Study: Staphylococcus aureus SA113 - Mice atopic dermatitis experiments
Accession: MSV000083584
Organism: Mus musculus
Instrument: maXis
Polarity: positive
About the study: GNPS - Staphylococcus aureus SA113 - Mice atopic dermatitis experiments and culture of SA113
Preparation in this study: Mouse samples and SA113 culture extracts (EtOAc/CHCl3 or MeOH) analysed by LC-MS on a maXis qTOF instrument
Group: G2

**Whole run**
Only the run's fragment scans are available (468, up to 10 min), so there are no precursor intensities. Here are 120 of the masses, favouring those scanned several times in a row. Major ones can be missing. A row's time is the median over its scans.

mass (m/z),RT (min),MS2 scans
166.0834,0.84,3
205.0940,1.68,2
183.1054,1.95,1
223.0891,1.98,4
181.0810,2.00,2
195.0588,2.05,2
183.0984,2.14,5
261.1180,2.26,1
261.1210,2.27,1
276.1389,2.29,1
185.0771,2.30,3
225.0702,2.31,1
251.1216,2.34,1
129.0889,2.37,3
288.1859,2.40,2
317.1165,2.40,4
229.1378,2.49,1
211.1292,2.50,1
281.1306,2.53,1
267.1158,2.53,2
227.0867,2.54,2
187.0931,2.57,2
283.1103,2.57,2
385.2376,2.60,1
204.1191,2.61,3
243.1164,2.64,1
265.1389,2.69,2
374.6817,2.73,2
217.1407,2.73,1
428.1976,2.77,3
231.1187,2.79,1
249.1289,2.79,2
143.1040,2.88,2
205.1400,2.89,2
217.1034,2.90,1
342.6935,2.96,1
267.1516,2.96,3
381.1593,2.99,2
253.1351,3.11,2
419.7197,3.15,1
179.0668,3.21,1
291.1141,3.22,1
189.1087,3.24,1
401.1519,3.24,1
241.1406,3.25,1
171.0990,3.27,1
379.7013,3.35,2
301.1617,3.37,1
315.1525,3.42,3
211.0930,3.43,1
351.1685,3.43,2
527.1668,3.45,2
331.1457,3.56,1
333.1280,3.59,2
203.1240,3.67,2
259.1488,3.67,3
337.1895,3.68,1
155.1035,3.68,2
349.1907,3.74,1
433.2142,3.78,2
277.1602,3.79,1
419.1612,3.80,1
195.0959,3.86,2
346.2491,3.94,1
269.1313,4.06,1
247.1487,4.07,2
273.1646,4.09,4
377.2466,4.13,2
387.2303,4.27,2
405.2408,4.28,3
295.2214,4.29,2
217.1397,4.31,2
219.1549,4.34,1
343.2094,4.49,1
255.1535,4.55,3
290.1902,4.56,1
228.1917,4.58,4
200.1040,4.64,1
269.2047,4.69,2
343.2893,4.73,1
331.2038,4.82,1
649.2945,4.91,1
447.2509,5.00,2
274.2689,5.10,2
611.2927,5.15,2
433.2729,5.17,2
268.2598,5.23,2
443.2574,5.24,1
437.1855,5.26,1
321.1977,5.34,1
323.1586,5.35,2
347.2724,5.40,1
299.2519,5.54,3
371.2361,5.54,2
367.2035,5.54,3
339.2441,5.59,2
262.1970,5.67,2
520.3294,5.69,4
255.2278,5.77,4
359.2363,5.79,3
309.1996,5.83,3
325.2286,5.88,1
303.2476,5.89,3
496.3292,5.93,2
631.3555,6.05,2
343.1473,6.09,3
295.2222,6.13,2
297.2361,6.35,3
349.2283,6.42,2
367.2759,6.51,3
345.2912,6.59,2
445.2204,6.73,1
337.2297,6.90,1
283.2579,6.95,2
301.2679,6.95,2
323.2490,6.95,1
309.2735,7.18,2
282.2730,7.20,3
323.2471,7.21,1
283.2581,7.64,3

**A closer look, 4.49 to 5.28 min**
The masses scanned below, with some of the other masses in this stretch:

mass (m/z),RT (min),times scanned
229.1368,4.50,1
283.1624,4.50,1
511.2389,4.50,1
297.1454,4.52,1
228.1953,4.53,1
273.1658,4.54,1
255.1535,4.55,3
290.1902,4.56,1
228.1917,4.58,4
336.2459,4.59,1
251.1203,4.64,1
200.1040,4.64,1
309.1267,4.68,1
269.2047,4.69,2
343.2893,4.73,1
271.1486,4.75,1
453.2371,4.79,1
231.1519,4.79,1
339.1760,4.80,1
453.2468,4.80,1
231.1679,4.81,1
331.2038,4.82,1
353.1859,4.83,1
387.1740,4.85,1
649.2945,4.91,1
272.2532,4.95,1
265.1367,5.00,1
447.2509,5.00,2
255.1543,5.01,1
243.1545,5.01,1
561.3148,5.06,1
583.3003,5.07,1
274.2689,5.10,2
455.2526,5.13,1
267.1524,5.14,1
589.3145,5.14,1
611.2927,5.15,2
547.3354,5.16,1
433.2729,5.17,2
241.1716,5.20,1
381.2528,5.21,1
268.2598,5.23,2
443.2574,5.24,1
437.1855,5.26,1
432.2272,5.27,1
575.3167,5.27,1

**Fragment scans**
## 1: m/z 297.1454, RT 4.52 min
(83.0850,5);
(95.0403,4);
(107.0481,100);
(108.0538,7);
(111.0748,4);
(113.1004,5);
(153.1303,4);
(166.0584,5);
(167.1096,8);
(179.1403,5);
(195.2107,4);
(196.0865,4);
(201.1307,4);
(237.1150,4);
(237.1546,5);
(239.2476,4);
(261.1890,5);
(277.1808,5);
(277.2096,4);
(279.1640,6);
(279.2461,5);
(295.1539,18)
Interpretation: Ion C19H21O3+, likely [M+H]+ of C19H20O3; structure open. Estimated probability 0.82.
Possible structures for C19H20O3 [M+H]+ (probability): Platyphyllenone, O=C(C=CCCc1ccc(O)cc1)CCc1ccc(O)cc1, p=0.42; other, p=0.58

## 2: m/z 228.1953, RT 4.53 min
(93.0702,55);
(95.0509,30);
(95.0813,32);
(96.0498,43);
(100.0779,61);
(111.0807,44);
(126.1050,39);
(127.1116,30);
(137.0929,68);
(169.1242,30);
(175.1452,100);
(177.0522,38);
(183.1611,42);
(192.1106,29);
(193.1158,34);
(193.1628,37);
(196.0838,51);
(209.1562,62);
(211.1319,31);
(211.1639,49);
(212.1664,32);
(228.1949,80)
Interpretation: Ion formula probably C13H26NO2+. Much of the strong signal is not assigned to this ion.

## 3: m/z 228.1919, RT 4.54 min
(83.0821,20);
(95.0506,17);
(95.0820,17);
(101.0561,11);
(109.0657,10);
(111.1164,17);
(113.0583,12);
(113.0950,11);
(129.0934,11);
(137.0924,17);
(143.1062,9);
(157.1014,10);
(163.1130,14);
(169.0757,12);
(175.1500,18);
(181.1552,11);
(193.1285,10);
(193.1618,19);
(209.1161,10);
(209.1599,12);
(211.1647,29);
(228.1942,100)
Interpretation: Ion formula C13H26NO2+; adduct and structure open. A better scan would help confirm this.

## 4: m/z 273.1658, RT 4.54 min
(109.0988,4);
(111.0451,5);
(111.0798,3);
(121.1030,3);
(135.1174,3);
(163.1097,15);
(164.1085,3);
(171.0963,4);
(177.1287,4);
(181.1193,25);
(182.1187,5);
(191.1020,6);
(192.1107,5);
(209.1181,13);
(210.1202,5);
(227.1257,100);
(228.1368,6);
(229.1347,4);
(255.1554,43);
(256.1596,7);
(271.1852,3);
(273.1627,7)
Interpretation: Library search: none. Tentative formulas, best first: C12H26NaO5+ 0.11. Neutral losses: C2H6O to 227.1257.

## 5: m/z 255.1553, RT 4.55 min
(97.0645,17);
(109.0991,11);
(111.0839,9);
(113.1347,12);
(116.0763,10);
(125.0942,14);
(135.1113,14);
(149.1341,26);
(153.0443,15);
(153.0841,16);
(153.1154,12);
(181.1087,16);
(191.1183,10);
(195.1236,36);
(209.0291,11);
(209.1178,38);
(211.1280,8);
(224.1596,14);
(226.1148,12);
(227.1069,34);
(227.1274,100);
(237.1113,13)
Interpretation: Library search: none. No confident formula. Neutral losses: C2H4 to 227.1274, C6H10O4 to 109.0991. Low-mass fragments fit 149.1341 C11H17+.

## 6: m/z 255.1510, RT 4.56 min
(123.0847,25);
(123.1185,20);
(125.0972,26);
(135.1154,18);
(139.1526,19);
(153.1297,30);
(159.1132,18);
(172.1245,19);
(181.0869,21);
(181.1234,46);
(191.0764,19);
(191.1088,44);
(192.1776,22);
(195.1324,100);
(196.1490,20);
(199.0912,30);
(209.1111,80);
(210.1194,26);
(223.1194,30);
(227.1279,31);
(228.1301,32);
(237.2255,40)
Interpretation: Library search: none. No confident formula. Neutral losses: C2H6O to 209.1111, C4H8 to 199.0912, C2H4O2 to 195.1324. Low-mass fragments fit 123.1185 C9H15+.

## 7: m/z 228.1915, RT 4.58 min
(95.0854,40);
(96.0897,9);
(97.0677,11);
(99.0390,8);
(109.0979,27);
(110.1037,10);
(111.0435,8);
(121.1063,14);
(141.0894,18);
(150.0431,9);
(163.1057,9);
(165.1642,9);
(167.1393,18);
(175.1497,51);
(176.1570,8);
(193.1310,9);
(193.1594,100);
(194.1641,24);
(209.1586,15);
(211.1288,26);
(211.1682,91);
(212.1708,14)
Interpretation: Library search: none. No confident formula. Neutral losses: NH3 to 211.1682.

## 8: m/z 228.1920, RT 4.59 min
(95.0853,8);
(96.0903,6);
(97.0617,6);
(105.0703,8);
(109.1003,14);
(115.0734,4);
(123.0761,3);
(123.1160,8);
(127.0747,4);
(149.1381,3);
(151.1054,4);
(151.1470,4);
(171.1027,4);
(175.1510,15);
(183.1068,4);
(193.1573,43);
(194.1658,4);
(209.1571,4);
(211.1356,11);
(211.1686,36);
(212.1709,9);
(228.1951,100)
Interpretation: Ion formula probably C13H26NO2+. Estimated probability 0.58.

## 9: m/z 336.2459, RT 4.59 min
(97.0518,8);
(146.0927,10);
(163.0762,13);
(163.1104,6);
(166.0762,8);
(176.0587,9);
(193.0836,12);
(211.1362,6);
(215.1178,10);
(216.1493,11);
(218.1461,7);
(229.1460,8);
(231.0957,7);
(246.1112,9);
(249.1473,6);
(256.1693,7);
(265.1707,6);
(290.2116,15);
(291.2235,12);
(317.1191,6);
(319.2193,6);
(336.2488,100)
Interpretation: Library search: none. Tentative formulas, best first: C15H34N3O5+ 0.22.

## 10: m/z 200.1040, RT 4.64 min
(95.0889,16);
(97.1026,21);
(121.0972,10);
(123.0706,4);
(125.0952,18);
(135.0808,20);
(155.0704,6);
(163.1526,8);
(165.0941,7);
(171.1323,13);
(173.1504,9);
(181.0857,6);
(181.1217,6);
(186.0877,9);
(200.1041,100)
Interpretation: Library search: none. Tentative formulas, best first: C13H14NO+ 0.26. Low-mass fragments fit 97.1026 C7H13+.

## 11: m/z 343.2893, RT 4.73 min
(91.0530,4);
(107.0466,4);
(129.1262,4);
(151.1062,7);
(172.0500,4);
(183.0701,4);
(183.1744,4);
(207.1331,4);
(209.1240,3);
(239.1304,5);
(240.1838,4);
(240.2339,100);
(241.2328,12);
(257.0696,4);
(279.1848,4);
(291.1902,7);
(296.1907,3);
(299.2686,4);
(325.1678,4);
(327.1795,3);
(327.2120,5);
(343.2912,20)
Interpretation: Ion formula probably C19H39N2O3+. Estimated probability 0.79.

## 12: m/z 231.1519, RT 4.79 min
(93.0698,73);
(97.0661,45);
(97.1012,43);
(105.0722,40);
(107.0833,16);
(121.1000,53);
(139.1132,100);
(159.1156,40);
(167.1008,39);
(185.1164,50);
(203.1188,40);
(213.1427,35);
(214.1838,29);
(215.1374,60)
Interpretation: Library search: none. No confident formula. Neutral losses: H2O to 213.1427. Low-mass fragments fit 97.1012 C7H13+.

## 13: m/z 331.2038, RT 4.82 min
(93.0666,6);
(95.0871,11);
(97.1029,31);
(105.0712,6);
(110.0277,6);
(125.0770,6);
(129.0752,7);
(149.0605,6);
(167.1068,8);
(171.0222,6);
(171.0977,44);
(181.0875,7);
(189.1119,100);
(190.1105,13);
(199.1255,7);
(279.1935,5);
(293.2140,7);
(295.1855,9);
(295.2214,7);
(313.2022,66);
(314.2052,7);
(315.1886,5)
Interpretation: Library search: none. No confident formula. Low-mass fragments fit 97.1029 C7H13+, 95.0871 C7H11+.

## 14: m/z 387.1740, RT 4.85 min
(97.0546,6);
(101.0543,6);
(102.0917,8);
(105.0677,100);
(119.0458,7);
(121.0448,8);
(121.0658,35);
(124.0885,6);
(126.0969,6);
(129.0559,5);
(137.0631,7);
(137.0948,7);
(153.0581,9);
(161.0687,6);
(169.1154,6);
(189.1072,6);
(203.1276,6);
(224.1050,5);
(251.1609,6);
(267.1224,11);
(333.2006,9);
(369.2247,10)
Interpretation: Ion formula probably C22H27O6+. A better scan would help confirm this. Much of the strong signal is not assigned to this ion.

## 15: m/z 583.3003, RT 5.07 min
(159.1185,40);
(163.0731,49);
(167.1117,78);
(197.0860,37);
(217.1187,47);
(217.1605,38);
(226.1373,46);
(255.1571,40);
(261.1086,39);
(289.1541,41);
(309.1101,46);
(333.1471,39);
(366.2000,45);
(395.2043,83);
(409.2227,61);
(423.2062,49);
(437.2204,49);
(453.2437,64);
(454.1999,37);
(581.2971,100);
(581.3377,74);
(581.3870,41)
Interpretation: Ion formula probably C28H48NaO11+. Another ion of the same compound would help confirm this. Estimated probability 0.77.

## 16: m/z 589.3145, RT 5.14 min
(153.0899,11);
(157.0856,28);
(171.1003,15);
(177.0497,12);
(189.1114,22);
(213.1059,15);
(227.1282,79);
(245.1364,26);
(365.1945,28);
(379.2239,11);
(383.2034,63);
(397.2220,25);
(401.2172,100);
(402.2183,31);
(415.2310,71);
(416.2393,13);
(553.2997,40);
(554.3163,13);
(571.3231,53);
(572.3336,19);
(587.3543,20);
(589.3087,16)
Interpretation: Ion formula probably C29H49O12+.

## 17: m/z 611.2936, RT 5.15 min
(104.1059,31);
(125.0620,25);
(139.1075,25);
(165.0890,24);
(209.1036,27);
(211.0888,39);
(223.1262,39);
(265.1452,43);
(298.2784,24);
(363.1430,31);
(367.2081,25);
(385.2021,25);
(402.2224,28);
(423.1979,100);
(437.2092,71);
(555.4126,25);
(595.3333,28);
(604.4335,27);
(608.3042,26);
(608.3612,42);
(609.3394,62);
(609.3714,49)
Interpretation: Ion formula C29H48NaO12+; adduct and structure open. Another ion of the same compound would help confirm this.

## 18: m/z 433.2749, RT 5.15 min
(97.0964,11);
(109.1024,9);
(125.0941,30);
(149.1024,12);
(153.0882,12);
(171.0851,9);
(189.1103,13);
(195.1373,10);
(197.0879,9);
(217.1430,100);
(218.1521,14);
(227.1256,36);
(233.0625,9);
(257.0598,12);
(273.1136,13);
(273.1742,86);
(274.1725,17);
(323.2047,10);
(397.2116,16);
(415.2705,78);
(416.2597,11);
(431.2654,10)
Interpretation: The ion at 217.1430 would be the monomer if this is a proton-bound dimer. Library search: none. No confident formula. Neutral losses: H2O to 415.2705. Low-mass fragments fit 109.1024 C8H13+.

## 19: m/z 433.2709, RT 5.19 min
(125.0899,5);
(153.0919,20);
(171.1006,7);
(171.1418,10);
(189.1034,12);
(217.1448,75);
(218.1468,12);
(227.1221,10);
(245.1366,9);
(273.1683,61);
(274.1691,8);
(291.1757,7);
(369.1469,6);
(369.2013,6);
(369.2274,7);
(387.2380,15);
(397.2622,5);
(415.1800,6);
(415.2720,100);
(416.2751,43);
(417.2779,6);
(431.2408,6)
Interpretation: Ion formula probably C25H33N6O+. A better scan would help confirm this. Much of the strong signal is not assigned to this ion.

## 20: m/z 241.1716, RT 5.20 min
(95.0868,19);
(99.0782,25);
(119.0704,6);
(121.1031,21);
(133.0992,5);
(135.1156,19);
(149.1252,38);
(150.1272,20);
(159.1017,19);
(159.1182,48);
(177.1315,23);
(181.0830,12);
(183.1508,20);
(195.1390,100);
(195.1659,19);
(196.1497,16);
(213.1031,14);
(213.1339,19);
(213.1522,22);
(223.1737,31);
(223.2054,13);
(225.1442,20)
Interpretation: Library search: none. No confident formula. Low-mass fragments fit 121.1031 C9H13+, 95.0868 C7H11+.

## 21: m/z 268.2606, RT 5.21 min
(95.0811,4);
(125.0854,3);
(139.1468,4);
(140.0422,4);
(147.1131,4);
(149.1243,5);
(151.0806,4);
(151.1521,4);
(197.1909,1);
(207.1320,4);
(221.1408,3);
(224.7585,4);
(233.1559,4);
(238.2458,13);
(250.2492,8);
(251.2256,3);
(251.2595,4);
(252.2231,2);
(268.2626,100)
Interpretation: Ion formula probably C17H34NO+. Another ion of the same compound would help confirm this.

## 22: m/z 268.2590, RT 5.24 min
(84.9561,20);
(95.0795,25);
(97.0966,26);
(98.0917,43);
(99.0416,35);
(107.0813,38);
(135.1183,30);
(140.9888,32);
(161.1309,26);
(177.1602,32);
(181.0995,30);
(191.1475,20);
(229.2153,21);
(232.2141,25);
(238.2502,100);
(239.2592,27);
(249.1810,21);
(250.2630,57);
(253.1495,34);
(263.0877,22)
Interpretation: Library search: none. No confident formula. Neutral losses: CH2O to 238.2502.

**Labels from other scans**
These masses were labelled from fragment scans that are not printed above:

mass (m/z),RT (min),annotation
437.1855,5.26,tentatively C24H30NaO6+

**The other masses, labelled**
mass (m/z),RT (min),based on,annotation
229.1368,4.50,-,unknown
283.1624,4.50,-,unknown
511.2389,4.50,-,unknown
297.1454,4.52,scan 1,probably C19H20O3 [M+H]+
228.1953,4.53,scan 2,tentatively C13H26NO2+ (the spectrum may be mixed)
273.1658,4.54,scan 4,unknown
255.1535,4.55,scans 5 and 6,unknown
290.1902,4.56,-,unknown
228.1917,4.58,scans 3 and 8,probably C13H26NO2+
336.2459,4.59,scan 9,unknown
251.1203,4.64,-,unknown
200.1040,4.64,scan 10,unknown
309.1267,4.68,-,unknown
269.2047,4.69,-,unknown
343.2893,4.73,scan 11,tentatively C19H39N2O3+
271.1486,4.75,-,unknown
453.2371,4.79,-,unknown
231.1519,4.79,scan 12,unknown
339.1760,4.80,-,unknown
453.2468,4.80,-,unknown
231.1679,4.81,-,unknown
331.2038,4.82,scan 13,unknown
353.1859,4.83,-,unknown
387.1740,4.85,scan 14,tentatively C22H27O6+ (the spectrum may be mixed)
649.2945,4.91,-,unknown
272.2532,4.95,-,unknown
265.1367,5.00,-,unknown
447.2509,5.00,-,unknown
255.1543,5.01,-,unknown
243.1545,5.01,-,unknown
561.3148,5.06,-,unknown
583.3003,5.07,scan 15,tentatively C28H48NaO11+
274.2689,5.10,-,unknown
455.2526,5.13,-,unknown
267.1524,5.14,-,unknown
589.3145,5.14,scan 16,tentatively C29H49O12+
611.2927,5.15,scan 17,probably C29H48NaO12+
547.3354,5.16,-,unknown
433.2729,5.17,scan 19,tentatively C25H33N6O+ (the spectrum may be mixed)
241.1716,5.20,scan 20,unknown
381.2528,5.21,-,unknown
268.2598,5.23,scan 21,tentatively C17H34NO+
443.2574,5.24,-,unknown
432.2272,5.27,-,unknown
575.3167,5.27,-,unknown